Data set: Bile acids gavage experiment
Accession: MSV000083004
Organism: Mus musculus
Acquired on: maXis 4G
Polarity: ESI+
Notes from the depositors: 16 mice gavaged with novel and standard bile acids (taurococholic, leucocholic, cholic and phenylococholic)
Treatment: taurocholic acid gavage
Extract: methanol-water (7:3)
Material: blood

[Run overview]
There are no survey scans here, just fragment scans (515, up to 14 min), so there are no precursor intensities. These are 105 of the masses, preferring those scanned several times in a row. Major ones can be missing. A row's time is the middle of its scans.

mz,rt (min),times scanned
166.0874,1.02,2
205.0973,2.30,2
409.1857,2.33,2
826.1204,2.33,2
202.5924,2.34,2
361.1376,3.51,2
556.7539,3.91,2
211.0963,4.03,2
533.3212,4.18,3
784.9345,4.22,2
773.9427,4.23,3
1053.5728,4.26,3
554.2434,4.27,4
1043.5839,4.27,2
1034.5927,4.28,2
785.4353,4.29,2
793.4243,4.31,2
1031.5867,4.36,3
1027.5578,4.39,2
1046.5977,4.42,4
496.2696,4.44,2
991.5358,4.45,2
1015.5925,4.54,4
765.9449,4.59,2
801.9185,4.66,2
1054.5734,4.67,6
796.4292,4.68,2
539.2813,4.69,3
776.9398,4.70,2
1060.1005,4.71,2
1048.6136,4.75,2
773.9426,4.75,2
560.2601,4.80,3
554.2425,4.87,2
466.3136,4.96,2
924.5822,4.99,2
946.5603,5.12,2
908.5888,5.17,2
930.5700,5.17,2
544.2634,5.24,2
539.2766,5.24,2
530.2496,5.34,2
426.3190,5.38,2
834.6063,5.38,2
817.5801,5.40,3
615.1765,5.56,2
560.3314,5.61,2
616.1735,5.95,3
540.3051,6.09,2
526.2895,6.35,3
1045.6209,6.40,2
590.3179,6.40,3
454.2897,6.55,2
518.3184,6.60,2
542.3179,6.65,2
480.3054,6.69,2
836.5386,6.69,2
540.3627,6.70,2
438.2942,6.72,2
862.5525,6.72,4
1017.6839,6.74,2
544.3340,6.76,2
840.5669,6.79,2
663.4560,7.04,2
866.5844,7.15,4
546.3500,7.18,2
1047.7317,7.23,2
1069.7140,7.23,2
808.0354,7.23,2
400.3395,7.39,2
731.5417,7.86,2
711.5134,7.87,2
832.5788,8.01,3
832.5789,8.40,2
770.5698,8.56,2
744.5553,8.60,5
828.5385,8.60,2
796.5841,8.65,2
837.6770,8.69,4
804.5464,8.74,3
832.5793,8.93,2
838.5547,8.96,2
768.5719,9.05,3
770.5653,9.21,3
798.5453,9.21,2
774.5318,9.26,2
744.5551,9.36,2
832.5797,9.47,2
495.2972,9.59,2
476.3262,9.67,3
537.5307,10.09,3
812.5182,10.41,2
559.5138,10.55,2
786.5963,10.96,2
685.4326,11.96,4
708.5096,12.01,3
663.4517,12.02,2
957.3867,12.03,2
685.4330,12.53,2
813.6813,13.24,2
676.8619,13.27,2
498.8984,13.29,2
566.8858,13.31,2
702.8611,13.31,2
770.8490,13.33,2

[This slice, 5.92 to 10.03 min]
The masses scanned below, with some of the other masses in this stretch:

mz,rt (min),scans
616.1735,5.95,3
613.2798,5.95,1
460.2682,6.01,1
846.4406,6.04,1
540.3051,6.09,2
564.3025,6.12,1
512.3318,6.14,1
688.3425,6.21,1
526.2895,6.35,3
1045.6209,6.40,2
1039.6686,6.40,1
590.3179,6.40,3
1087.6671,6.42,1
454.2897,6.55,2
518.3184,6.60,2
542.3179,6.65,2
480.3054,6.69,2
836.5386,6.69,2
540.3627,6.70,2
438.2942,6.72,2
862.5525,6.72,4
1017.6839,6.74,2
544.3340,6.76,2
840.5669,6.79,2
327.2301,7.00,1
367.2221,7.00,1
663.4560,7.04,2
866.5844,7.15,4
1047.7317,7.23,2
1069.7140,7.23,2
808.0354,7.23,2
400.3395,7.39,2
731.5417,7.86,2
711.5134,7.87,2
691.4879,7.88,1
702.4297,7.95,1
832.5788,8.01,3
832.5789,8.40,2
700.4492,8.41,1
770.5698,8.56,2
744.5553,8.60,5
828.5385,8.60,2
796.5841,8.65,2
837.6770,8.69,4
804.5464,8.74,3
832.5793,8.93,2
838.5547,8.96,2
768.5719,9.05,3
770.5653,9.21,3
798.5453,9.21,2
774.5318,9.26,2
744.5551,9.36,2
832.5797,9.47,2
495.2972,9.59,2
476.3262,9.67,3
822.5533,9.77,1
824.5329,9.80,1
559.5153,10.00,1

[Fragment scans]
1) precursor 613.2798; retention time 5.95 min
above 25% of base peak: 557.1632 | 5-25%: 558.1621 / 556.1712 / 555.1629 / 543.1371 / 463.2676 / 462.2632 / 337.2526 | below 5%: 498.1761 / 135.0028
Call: The ion is C26H49N2O10S2+. This scan alone may not settle the call. Some main peaks are unassigned, so the spectrum may be mixed.

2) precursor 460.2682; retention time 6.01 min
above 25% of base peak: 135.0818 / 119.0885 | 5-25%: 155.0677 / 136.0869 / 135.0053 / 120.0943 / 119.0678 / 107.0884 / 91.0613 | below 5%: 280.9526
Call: Best ion formula, uncertain: C26H38NO6+. This scan alone may not settle the call. Some main peaks are unassigned, so the spectrum may be mixed.

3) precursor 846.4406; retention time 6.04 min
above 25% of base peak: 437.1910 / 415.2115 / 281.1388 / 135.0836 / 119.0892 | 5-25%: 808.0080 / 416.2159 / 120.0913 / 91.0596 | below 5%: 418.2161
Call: Best ion formula, uncertain: C48H64NO12+. Another ion of the same compound would help confirm this.
Annotated peaks: 437.1910 = C33H25O+; 415.2115 = C24H31O6+; 281.1388 = C15H21O5+

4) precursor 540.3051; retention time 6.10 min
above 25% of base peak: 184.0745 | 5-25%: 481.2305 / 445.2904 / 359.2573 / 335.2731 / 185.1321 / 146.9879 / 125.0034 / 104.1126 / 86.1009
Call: Best ion formula, uncertain: C26H48NNaO7P+. Class: Glycerophospholipids.

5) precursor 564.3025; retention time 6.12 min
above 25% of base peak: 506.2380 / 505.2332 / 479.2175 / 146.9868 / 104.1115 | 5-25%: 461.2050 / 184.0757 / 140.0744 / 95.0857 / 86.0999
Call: A weak lead: LPC 20:5, C28H48NO7P, [M+Na]+.
Annotated peaks: 505.2332 = C25H39NaO7P+ (C3H9N lost); 479.2175 = C23H37NaO7P+ (C5H11N lost); 184.0757 = C12H10NO+; 95.0857 = C7H11+

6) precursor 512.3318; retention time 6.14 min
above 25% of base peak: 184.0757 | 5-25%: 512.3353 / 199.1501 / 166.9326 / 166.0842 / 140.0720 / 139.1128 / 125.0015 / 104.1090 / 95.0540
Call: A weak lead: LPC 16:0;O, C24H50NO8P, [M+H]+.
Annotated peaks: 512.3353 = C24H51NO8P+ (precursor); 199.1501 = C15H19+; 184.0757 = C12H10NO+; 140.0720 = C7H10NO2+; 139.1128 = C9H15O+

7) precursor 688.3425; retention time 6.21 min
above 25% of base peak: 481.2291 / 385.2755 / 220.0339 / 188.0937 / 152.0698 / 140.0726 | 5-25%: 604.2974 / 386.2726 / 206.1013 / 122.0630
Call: Tentatively CCC=CCC=CCC=CCC=CCC=CCC=CCCC(=O)OC(CO)COP(=O)(O)OCCNCC1(O)OCC(O)C(O)C1O or a related isomer (C33H54NO12P, [M+H]+).
Annotated peaks: 386.2726 = C24H36NO3+; 188.0937 = C8H14NO4+
Chance of each structure for C33H54NO12P [M+H]+: 0.37 CCC=CCC=CCC=CCC=CCC=CCC=CCCC(=O)OC(CO)COP(=O)(O)OCCNCC1(O)OCC(O)C(O)C1O; 0.33 CCC=CCC=CCC=CCC=CCC=CCC=CCCC(=O)OCC(O)COP(=O)(O)OCCNCC1(O)OCC(O)C(O)C1O; 0.30 none of these

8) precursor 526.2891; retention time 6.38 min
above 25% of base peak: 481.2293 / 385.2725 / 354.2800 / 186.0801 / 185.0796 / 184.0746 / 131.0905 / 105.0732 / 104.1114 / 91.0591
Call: The ion is C27H45NO7P+. This scan alone may not settle the call.

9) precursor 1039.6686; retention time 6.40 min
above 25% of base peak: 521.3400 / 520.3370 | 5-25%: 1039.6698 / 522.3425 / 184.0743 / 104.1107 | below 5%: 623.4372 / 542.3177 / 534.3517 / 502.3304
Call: Best ion formula, uncertain: C52H101N2O14P2+. Some main peaks are unassigned, so the spectrum may be mixed.

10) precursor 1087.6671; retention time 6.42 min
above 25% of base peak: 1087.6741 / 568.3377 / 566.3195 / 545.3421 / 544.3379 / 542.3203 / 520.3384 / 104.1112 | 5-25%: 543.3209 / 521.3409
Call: The ion is C56H101N2O14P2+. This scan alone may not settle the call. Some main peaks are unassigned, so the spectrum may be mixed.

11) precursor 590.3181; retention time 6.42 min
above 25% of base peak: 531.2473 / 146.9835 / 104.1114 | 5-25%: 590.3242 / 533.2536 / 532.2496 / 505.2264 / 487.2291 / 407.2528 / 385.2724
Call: A weak lead: LPC 22:6, C30H50NO7P, [M+Na]+.

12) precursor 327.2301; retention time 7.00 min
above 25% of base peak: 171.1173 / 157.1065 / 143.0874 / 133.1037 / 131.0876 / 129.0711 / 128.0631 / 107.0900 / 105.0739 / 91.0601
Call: The ion is C22H31O2+. Some main peaks are unassigned, so the spectrum may be mixed.

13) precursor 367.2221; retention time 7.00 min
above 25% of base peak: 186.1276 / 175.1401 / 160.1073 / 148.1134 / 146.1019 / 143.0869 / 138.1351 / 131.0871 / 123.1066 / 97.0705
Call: Low-mass fragments fit 148.1134 C10H14N+, 143.0869 C11H11+, 131.0871 C10H11+.

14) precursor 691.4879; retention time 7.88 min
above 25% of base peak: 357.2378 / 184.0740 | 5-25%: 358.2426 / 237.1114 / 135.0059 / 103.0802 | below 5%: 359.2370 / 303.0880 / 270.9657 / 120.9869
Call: Best ion formula, uncertain: C42H68NaO6+.

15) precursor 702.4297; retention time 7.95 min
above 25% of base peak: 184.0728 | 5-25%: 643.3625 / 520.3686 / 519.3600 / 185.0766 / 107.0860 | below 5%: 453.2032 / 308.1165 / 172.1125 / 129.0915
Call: The ion is C34H66NNaO10P+.
Annotated peaks: 643.3625 = C31H57NaO10P+ (C3H9N lost); 172.1125 = C12H14N+; 129.0915 = C7H13O2+; 107.0860 = C8H11+

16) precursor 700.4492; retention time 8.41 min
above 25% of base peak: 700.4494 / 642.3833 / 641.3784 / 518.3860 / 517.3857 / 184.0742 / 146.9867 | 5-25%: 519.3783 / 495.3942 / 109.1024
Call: C35H68NNaO9P+; most likely C35H68NO9P as [M+Na]+. No structure assigned.
Annotated peaks: 700.4494 = C35H68NNaO9P+ (precursor); 641.3784 = C32H59NaO9P+ (C3H9N lost); 518.3860 = C29H53NNaO5+; 109.1024 = C8H13+

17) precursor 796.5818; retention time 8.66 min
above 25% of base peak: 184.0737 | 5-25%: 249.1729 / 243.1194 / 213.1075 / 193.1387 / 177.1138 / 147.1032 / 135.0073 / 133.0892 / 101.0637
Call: Best ion formula, uncertain: C45H83NO8P+.
Annotated peaks: 243.1194 = C19H15+; 184.0737 = C5H15NO4P+; 147.1032 = C7H15O3+; 133.0892 = C9H11N+•

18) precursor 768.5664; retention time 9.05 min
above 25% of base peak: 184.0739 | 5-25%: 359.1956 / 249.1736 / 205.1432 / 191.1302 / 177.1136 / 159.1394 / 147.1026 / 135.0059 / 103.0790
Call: Low-mass fragments fit 159.1394 C9H19O2+, 147.1026 C7H15O3+.

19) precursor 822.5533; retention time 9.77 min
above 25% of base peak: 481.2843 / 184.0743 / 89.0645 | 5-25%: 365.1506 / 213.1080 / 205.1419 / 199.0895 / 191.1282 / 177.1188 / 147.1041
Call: A weak lead: PC 38:6;O, C46H80NO9P, [M+H]+. This scan alone may not settle the call.
Annotated peaks: 365.1506 = C19H26O5P+; 191.1282 = C9H19O4+; 184.0743 = C5H15NO4P+; 147.1041 = C10H13N+•

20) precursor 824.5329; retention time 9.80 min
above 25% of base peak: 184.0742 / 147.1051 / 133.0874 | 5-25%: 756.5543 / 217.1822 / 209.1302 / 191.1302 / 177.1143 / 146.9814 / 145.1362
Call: Best ion formula, uncertain: C45H79NO10P+. This scan alone may not settle the call.
Annotated peaks: 217.1822 = C15H23N+•; 209.1302 = C9H22O3P+; 191.1302 = C12H17NO+•; 184.0742 = C5H15NO4P+; 147.1051 = C10H13N+•; 146.9814 = C3HNO6+•

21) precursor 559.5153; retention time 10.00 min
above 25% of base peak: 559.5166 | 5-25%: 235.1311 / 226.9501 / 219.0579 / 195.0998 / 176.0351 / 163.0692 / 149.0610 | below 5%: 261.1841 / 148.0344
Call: Best ion formula, uncertain: C34H68N2NaO2+. Another ion of the same compound would help confirm this.

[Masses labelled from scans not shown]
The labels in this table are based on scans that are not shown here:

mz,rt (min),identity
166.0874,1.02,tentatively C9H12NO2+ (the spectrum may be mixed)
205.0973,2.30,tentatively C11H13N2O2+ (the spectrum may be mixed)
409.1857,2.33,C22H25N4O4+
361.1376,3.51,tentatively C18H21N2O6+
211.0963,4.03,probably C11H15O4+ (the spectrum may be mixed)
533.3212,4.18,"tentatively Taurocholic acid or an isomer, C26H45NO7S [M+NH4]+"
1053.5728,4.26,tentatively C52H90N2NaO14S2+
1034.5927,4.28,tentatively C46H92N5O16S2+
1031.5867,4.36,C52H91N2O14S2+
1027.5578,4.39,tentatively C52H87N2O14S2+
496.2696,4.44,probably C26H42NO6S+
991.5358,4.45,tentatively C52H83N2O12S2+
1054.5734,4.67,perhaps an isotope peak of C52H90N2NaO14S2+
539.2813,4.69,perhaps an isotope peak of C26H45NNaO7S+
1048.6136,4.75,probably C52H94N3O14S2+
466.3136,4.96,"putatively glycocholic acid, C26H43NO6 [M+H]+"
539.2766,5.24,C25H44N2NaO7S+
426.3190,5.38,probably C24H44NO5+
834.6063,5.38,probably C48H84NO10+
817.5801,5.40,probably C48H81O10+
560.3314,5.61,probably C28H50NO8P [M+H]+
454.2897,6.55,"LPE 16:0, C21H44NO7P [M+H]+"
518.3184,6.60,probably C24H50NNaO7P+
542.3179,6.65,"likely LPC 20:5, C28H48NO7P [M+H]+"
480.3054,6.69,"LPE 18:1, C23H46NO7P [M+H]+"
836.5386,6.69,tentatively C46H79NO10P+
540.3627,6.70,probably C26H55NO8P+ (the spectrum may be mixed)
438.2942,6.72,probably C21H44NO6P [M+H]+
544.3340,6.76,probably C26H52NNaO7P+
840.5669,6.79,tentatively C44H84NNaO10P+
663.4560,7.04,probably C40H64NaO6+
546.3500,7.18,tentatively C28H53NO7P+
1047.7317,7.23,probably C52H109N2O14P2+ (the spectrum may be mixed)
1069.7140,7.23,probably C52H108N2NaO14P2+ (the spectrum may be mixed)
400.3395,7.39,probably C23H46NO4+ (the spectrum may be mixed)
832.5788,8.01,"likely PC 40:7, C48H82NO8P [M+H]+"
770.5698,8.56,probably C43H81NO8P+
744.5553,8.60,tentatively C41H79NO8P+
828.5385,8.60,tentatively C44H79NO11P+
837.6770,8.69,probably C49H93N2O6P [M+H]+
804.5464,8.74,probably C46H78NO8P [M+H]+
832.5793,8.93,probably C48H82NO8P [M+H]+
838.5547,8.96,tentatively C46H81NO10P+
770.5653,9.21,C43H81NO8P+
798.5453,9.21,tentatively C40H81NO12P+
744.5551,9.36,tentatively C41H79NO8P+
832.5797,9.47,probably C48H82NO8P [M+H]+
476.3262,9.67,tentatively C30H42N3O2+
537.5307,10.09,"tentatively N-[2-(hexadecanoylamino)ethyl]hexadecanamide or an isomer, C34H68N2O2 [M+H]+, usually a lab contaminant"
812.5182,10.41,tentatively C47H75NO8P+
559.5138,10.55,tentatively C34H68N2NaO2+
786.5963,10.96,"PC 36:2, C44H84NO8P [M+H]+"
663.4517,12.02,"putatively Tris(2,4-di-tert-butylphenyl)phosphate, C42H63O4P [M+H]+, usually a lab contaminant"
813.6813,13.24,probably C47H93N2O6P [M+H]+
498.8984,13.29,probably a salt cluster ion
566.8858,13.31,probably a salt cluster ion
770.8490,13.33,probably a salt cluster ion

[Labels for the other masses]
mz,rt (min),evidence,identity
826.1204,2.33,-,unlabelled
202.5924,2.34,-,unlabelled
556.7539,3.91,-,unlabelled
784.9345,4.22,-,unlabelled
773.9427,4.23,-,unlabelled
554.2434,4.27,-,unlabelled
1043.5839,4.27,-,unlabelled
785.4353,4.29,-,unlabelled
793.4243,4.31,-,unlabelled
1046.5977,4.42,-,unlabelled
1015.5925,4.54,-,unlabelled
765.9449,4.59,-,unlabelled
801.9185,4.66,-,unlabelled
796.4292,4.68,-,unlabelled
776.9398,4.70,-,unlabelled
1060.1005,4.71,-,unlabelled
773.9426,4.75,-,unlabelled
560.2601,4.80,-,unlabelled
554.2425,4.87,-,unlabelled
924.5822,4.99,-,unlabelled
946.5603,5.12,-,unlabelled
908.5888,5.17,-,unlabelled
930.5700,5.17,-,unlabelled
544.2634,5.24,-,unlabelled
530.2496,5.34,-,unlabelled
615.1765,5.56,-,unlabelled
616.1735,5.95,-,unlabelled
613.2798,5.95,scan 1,probably C26H49N2O10S2+ (the spectrum may be mixed)
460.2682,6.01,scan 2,tentatively C26H38NO6+ (the spectrum may be mixed)
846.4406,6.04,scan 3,tentatively C48H64NO12+
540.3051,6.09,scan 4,tentatively C26H48NNaO7P+
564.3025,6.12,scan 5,"tentatively LPC 20:5, C28H48NO7P [M+Na]+"
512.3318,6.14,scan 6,"tentatively LPC 16:0;O, C24H50NO8P [M+H]+"
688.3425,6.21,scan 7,"tentatively CCC=CCC=CCC=CCC=CCC=CCC=CCCC(=O)OC(CO)COP(=O)(O)OCCNCC1(O)OCC(O)C(O)C1O or an isomer, C33H54NO12P [M+H]+"
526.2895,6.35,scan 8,probably C27H45NO7P+
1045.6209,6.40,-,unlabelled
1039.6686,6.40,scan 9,tentatively C52H101N2O14P2+ (the spectrum may be mixed)
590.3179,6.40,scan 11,"tentatively LPC 22:6, C30H50NO7P [M+Na]+"
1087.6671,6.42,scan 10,probably C56H101N2O14P2+ (the spectrum may be mixed)
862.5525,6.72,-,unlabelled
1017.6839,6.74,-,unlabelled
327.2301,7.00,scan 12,probably C22H31O2+ (the spectrum may be mixed)
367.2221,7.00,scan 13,unlabelled
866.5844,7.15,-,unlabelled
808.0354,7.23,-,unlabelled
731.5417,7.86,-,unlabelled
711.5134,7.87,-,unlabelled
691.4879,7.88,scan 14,tentatively C42H68NaO6+
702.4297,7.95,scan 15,C34H66NNaO10P+
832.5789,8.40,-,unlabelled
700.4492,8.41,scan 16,probably C35H68NO9P [M+Na]+
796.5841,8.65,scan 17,tentatively C45H83NO8P+
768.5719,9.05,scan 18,unlabelled
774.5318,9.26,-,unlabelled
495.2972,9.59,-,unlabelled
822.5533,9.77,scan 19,"tentatively PC 38:6;O, C46H80NO9P [M+H]+"
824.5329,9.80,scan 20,tentatively C45H79NO10P+
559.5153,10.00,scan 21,tentatively C34H68N2NaO2+
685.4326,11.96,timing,"probably [M+Na]+ of the molecule that gives 663.4517 (putatively Tris(2,4-di-tert-butylphenyl)phosphate), usually a lab contaminant"
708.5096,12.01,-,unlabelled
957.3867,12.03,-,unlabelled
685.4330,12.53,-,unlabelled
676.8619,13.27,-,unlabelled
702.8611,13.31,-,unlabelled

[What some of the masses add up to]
- At 12.02 min, 2 masses probably come from one molecule, putatively Tris(2,4-di-tert-butylphenyl)phosphate (C42H63O4P), usually a lab contaminant: 663.4517 [M+H]+ and 685.4326 [M+Na]+.